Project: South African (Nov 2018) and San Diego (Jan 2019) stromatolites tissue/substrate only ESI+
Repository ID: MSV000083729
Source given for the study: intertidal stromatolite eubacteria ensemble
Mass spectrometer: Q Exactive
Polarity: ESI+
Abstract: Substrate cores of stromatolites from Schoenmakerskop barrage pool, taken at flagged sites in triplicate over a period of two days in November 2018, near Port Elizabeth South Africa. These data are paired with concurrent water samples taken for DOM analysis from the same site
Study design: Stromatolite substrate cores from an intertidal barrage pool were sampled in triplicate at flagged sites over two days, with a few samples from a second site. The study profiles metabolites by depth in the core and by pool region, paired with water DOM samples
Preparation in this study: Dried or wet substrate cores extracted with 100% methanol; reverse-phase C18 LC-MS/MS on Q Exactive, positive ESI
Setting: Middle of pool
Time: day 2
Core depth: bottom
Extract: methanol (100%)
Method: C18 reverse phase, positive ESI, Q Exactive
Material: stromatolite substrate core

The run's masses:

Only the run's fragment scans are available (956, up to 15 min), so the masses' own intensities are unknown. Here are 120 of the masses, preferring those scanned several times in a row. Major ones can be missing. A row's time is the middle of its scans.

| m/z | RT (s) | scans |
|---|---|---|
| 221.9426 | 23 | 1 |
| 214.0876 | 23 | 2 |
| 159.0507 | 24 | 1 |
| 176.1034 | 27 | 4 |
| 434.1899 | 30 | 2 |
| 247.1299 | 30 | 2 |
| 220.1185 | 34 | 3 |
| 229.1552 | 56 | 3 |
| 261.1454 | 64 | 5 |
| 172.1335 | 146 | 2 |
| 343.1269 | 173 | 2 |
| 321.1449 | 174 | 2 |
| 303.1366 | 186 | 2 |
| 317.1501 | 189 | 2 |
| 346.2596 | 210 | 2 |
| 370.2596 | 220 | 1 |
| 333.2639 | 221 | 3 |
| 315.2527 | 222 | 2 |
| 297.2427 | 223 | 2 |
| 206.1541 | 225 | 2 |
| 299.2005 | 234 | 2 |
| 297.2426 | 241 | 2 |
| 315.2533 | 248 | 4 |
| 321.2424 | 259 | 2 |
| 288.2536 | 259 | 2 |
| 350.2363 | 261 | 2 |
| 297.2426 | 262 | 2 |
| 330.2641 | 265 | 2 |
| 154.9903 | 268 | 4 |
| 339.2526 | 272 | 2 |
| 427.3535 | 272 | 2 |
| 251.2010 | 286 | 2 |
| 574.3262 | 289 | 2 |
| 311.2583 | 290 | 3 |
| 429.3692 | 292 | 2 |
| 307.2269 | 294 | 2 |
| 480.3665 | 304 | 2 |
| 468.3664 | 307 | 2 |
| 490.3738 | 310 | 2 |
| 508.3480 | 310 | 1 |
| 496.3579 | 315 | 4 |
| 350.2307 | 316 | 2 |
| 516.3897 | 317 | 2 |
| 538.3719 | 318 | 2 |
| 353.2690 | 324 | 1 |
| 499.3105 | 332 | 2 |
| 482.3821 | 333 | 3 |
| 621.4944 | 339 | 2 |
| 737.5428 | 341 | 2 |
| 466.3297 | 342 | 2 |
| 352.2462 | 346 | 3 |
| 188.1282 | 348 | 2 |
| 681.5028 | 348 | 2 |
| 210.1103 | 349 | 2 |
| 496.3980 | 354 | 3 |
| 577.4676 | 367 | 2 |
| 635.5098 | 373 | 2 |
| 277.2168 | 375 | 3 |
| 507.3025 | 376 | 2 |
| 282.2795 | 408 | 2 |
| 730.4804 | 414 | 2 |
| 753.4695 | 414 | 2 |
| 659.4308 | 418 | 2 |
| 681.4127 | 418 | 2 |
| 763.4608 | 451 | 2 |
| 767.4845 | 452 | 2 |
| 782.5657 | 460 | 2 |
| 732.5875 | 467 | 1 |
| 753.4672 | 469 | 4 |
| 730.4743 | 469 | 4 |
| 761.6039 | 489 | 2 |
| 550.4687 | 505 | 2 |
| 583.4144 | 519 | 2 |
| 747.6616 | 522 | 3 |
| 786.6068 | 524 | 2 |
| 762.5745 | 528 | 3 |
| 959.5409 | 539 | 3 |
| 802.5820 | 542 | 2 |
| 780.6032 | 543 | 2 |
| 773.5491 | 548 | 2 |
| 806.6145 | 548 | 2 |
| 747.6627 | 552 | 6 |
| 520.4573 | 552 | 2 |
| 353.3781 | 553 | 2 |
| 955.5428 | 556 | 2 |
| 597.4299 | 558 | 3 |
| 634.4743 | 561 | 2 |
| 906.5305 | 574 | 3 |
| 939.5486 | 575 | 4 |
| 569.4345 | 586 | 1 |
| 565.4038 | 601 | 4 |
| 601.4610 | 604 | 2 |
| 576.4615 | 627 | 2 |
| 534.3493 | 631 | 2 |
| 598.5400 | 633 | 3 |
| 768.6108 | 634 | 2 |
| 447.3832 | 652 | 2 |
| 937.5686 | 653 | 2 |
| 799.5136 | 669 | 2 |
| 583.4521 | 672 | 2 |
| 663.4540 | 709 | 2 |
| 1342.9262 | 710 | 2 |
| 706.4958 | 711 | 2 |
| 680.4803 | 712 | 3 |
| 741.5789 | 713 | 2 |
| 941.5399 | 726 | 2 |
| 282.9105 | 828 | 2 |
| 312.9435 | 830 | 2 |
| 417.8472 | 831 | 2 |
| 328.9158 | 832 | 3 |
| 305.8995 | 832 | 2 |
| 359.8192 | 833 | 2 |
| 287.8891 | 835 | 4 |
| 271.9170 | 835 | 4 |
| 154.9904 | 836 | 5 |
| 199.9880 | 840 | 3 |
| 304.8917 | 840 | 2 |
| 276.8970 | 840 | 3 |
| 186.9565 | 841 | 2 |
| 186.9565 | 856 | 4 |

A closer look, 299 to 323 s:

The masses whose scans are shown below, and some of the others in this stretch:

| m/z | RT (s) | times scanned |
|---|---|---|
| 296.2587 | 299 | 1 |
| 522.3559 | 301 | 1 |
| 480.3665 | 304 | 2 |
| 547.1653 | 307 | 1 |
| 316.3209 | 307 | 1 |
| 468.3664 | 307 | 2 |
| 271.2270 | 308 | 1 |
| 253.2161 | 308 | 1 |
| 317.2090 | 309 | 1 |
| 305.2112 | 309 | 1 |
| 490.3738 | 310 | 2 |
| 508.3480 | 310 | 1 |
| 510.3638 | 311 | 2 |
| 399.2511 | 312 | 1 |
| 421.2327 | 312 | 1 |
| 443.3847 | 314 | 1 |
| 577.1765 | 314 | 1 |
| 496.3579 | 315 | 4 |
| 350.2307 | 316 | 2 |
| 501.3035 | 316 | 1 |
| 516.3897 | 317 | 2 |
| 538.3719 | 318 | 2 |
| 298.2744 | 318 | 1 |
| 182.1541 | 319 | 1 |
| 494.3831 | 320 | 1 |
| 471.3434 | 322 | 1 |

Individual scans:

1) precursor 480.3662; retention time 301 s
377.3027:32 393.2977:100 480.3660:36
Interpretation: Best ion formula, uncertain: C26H51NNaO5+. A better scan would help confirm this. Estimated probability 0.70.
Fragment ions: 480.3660 C26H51NNaO5+ (precursor); 393.2977 C22H42NaO4+; 377.3027 C22H42NaO3+

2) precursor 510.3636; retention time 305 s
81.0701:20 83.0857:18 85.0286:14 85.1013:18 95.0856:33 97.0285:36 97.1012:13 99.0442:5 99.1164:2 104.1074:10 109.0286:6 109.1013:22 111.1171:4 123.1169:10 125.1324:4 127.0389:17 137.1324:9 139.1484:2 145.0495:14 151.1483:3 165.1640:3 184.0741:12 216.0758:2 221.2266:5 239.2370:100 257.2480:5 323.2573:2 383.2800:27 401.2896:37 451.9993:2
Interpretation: Ion C25H52NO9+, likely [M+NH4]+ of C25H48O9; structure open. Estimated probability 0.93.
Candidates for C25H48O9 [M+NH4]+, with the chance of each: 0.14 CCCCCCCCCCCCCCCC(=O)OCC1OC(OCC(O)CO)C(O)C(O)C1O; 0.03 CCCCCCCCCCCCCCCC(=O)OCC1OC(OC(CO)CO)C(O)C(O)C1O (in silico); 0.83 something else
Fragment ions: 401.2896 C22H41O6+; 383.2800 C22H39O5+; 257.2480 C16H33O2+; 239.2370 C16H31O+; 221.2266 C16H29+; 145.0495 C6H9O4+; 137.1324 C10H17+; 127.0389 C6H7O3+; 123.1169 C9H15+; 109.1013 C8H13+; 109.0286 C6H5O2+; 99.0442 C5H7O2+; 97.1012 C7H13+; 97.0285 C5H5O2+; 95.0856 C7H11+; 85.1013 C6H13+; 85.0286 C4H5O2+; 83.0857 C6H11+; 81.0701 C6H9+

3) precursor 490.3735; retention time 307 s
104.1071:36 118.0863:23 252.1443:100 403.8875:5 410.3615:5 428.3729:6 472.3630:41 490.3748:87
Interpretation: Likely LDGCC 16:0, CCCCCCCCCCCCCCCC(=O)OCC(O)COC(OCC[N+](C)(C)C)C(=O)[O-] or a close isomer (C26H51NO7, [M+H]+). Estimated probability 0.82.
Candidates for C26H51NO7 [M+H]+, with the chance of each: 0.36 LDGCC 16:0, CCCCCCCCCCCCCCCC(=O)OCC(O)COC(OCC[N+](C)(C)C)C(=O)[O-]; 0.64 something else
Fragment ions: 490.3748 C26H52NO7+ (precursor); 472.3630 C26H50NO6+; 428.3729 C25H50NO4+; 252.1443 C10H22NO6+; 118.0863 C5H12NO2+; 104.1071 C5H14NO+

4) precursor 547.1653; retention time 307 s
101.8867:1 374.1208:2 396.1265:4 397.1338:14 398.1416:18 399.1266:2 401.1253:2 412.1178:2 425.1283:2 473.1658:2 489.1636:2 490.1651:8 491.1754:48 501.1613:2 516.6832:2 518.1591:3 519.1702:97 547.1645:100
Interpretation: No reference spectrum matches. Tentative formulas, best first: C21H32NaO15+ 0.10. Precursor loses CO to 519.1702.

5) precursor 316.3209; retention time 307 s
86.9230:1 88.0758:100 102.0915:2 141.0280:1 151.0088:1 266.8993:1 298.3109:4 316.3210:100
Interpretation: Ion C19H42NO2+, likely [M+H]+ of C19H41NO2; structure open. Estimated probability 0.91.
Candidates, with the chance of each: 0.39 2-[2-hydroxyethyl(pentadecyl)amino]ethanol, CCCCCCCCCCCCCCCN(CCO)CCO as [M+H]+; 0.15 FA 19:0, CCCCCCCCCCCCCCCCCCC(=O)O as [M+NH4]+; 0.03 Methyl stearate, CCCCCCCCCCCCCCCCCC(=O)OC as [M+NH4]+; 0.43 something else
Fragment ions: 316.3210 C19H42NO2+ (precursor); 88.0758 C4H10NO+

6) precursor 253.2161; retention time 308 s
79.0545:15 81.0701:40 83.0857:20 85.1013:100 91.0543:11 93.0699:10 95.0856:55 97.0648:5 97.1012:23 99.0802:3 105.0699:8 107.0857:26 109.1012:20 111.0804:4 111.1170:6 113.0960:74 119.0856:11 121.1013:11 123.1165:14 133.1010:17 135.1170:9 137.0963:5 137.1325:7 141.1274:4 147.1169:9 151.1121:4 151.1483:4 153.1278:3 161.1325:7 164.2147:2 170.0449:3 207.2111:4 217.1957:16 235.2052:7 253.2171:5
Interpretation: [M+H-H2O]+ of C16H30O3; best candidate, uncertain: 10-keto palmitic acid, CCCCCCC(=O)CCCCCCCCC(=O)O. Estimated probability 0.56.
Candidates for C16H30O3 [M+H-H2O]+, with the chance of each: 0.56 10-keto palmitic acid, CCCCCCC(=O)CCCCCCCCC(=O)O; 0.44 something else
Fragment ions: 253.2171 C16H29O2+ (precursor); 235.2052 C16H27O+; 217.1957 C16H25+; 137.1325 C10H17+; 137.0963 C9H13O+; 135.1170 C10H15+; 133.1010 C10H13+; 123.1165 C9H15+; 121.1013 C9H13+; 119.0856 C9H11+; 113.0960 C7H13O+; 111.1170 C8H15+; 109.1012 C8H13+; 107.0857 C8H11+; 105.0699 C8H9+; 97.1012 C7H13+; 97.0648 C6H9O+; 95.0856 C7H11+; 93.0699 C7H9+; 91.0543 C7H7+; 85.1013 C6H13+; 83.0857 C6H11+; 81.0701 C6H9+; 79.0545 C6H7+

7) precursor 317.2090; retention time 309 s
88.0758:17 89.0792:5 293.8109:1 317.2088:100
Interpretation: Composition C18H30NaO3+; not identified further. This ion alone may not settle the call.

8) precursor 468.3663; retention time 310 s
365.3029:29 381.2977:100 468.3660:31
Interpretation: Best ion formula, uncertain: C25H51NNaO5+. A better scan would help confirm this. Estimated probability 0.70.
Fragment ions: 468.3660 C25H51NNaO5+ (precursor); 381.2977 C21H42NaO4+; 365.3029 C21H42NaO3+

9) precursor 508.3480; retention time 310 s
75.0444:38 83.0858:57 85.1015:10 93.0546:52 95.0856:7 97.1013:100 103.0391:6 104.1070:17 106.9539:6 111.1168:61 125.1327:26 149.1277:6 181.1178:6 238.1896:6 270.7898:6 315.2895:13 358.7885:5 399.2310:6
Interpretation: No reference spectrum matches. Tentative formulas, best first: C25H50NO9+ 0.82. Assuming C25H50NO9+: assigned product ions: 315.2895 C19H39O3+, 125.1327 C9H17+, 111.1168 C8H15+, 103.0391 C4H7O3+, 97.1013 C7H13+, 95.0856 C7H11+, 93.0546 C3H9O3+, 85.1015 C6H13+, 83.0858 C6H11+, 75.0444 C3H7O2+.

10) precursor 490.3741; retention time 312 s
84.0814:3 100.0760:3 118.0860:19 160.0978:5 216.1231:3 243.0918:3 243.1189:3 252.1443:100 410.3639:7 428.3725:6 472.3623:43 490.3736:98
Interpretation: Best ion formula, uncertain: C26H52NO7+. Estimated probability 0.90.
Fragment ions: 490.3736 C26H52NO7+ (precursor); 472.3623 C26H50NO6+; 428.3725 C25H50NO4+; 410.3639 C25H48NO3+; 252.1443 C10H22NO6+; 160.0978 C7H14NO3+; 118.0860 C5H12NO2+

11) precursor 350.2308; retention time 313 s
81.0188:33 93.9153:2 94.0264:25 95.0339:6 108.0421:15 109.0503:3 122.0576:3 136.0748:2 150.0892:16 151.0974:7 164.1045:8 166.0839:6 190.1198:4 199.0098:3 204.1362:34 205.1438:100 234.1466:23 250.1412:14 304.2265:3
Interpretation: Best ion formula, uncertain: C18H33NNaO4+. Estimated probability 0.68.
Fragment ions: 250.1412 C12H21NNaO3+; 234.1466 C12H21NNaO2+; 205.1438 C10H21O4+; 204.1362 C11H19NNaO+; 190.1198 C10H17NNaO+; 166.0839 C7H13NNaO2+; 164.1045 C8H15NNaO+; 151.0974 C6H15O4+; 150.0892 C7H13NNaO+; 108.0421 C4H7NNaO+; 95.0339 C2H7O4+; 94.0264 C3H5NNaO+

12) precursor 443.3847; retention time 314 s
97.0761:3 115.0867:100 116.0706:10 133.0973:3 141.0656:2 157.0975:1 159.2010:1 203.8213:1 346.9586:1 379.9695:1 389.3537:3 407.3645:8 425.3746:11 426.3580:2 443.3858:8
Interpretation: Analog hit: a known compound | CCCCCCCCCCCCCCCCCC(=O)NC(CCCN)C(=O)O | [M+H]+ | delta +44.0262 | +C2H4O. Ion C25H51N2O4+, neutral C25H50N2O4. The formula is firmer than the structure.
Fragment ions: 443.3858 C25H51N2O4+ (precursor); 426.3580 C25H48NO4+; 425.3746 C25H49N2O3+; 407.3645 C25H47N2O2+; 133.0973 C5H13N2O2+; 116.0706 C5H10NO2+; 115.0867 C5H11N2O+; 97.0761 C5H9N2+

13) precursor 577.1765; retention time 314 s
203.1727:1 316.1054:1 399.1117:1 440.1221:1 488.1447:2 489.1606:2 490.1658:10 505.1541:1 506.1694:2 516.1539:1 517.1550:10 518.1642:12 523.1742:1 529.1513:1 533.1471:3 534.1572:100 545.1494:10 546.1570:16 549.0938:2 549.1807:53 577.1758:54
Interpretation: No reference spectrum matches. No confident formula. Precursor loses CO to 549.1807, C2H4O2 to 517.1550.

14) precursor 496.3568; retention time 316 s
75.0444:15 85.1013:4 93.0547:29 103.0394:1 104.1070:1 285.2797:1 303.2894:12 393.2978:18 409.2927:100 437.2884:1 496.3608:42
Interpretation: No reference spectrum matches. No confident formula. By mass alone: 93.0547 C3H9O3+, 75.0444 C3H7O2+.

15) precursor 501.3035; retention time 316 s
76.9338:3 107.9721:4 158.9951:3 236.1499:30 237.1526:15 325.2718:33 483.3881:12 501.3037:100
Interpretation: Best ion formula, uncertain: C24H46NaO9+. A better scan would help confirm this.

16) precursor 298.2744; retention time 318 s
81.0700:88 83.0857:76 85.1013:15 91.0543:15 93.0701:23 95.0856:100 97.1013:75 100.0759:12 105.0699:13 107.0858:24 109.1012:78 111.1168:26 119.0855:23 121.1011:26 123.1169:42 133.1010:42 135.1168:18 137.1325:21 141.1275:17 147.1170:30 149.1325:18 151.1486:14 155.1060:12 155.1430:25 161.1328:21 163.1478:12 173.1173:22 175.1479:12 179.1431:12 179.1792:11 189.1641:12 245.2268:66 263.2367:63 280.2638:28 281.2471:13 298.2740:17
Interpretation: Composition C18H36NO2+; not identified further. Estimated probability 1.00.
Fragment ions: 298.2740 C18H36NO2+ (precursor); 281.2471 C18H33O2+; 280.2638 C18H34NO+; 263.2367 C18H31O+; 245.2268 C18H29+; 179.1792 C13H23+; 163.1478 C12H19+; 161.1328 C12H17+; 155.1430 C10H19O+; 155.1060 C9H15O2+; 151.1486 C11H19+; 149.1325 C11H17+; 147.1170 C11H15+; 141.1275 C9H17O+; 137.1325 C10H17+; 135.1168 C10H15+; 133.1010 C10H13+; 123.1169 C9H15+; 121.1011 C9H13+; 119.0855 C9H11+; 111.1168 C8H15+; 109.1012 C8H13+; 107.0858 C8H11+; 105.0699 C8H9+; 100.0759 C5H10NO+; 97.1013 C7H13+; 95.0856 C7H11+; 93.0701 C7H9+; 91.0543 C7H7+; 85.1013 C6H13+; 83.0857 C6H11+; 81.0700 C6H9+

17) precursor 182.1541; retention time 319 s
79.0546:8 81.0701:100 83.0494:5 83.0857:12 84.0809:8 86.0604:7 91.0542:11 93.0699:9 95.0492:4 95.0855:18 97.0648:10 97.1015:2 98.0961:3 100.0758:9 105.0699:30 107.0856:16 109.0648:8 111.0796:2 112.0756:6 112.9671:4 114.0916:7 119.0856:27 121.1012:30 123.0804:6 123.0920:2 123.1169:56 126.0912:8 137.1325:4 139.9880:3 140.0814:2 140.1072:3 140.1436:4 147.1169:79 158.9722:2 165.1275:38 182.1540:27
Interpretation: Composition C11H20NO+; not identified further. Estimated probability 0.99.
Fragment ions: 182.1540 C11H20NO+ (precursor); 165.1275 C11H17O+; 147.1169 C11H15+; 137.1325 C10H17+; 126.0912 C7H12NO+; 123.1169 C9H15+; 123.0804 C8H11O+; 121.1012 C9H13+; 119.0856 C9H11+; 114.0916 C6H12NO+; 112.0756 C6H10NO+; 109.0648 C7H9O+; 107.0856 C8H11+; 105.0699 C8H9+; 100.0758 C5H10NO+; 97.0648 C6H9O+; 95.0855 C7H11+; 93.0699 C7H9+; 91.0542 C7H7+; 86.0604 C4H8NO+; 84.0809 C5H10N+; 83.0857 C6H11+; 83.0494 C5H7O+; 81.0701 C6H9+; 79.0546 C6H7+

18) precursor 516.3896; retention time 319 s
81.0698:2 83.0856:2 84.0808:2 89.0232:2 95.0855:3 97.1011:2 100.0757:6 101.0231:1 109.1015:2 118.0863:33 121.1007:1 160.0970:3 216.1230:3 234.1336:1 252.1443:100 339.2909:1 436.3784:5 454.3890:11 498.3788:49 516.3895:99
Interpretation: Tentatively LDGCC 18:1, CCCCCCCCC=CCCCCCCCC(=O)OCC(O)COC(OCC[N+](C)(C)C)C(=O)[O-] or a related isomer (C28H53NO7, [M+H]+). Estimated probability 0.70.
Candidates for C28H53NO7 [M+H]+, with the chance of each: 0.28 LDGCC 18:1, CCCCCCCCC=CCCCCCCCC(=O)OCC(O)COC(OCC[N+](C)(C)C)C(=O)[O-]; 0.72 something else
Fragment ions: 516.3895 C28H54NO7+ (precursor); 498.3788 C28H52NO6+; 454.3890 C27H52NO4+; 436.3784 C27H50NO3+; 252.1443 C10H22NO6+; 118.0863 C5H12NO2+; 100.0757 C5H10NO+

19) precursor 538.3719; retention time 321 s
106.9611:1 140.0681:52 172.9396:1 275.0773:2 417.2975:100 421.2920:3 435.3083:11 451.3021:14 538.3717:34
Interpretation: Appears at about the same time as scan 18, and the two masses fit one molecule, C28H53NO7, as [M+H]+ there and [M+Na]+ here. So this ion is probably C28H53NNaO7+.
Fragment ions: 538.3717 C28H53NNaO7+ (precursor); 451.3021 C24H44NaO6+; 435.3083 C24H44NaO5+; 417.2975 C24H42NaO4+; 140.0681 C5H11NNaO2+

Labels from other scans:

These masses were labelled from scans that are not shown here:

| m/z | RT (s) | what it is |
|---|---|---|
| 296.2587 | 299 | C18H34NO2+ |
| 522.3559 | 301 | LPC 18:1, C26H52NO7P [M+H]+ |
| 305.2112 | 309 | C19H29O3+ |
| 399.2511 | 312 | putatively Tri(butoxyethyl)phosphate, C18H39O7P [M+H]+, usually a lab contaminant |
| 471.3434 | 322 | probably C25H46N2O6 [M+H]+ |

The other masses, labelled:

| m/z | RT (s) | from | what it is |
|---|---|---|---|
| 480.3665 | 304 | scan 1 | tentatively C26H51NNaO5+ |
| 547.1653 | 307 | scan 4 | not assigned |
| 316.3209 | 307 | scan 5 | probably C19H41NO2 [M+H]+ |
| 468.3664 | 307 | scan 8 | tentatively C25H51NNaO5+ |
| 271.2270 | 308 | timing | probably [M+H]+ of the molecule that gives 253.2161 (tentatively 10-keto palmitic acid) |
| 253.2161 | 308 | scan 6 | tentatively 10-keto palmitic acid, C16H30O3 [M+H-H2O]+ |
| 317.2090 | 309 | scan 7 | probably C18H30NaO3+ |
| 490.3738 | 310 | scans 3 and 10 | likely LDGCC 16:0 or an isomer, C26H51NO7 [M+H]+ |
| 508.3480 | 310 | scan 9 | not assigned |
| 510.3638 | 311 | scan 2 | probably C25H48O9 [M+NH4]+ |
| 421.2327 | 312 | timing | probably [M+Na]+ of the molecule that gives 399.2511 (putatively Tri(butoxyethyl)phosphate), usually a lab contaminant |
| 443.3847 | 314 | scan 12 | probably C25H50N2O4 [M+H]+ |
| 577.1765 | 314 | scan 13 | not assigned |
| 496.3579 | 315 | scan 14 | not assigned |
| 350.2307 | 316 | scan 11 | tentatively C18H33NNaO4+ |
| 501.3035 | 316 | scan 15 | tentatively C24H46NaO9+ |
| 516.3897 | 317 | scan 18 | tentatively LDGCC 18:1 or an isomer, C28H53NO7 [M+H]+ |
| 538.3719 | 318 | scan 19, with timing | probably [M+Na]+ of the molecule that gives 516.3897 (tentatively LDGCC 18:1 or an isomer) |
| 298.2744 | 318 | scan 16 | C18H36NO2+ |
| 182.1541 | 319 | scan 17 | C11H20NO+ |
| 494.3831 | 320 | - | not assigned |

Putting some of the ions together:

- At 308 s, 2 masses probably come from one molecule, tentatively 10-keto palmitic acid (C16H30O3): 253.2161 [M+H-H2O]+ and 271.2270 [M+H]+.
- At 312 s, 2 masses probably come from one molecule, putatively Tri(butoxyethyl)phosphate (C18H39O7P), usually a lab contaminant: 399.2511 [M+H]+ and 421.2327 [M+Na]+.
- At 317 s, 2 masses probably come from one molecule, tentatively LDGCC 18:1 or an isomer (C28H53NO7): 516.3897 [M+H]+ and 538.3719 [M+Na]+.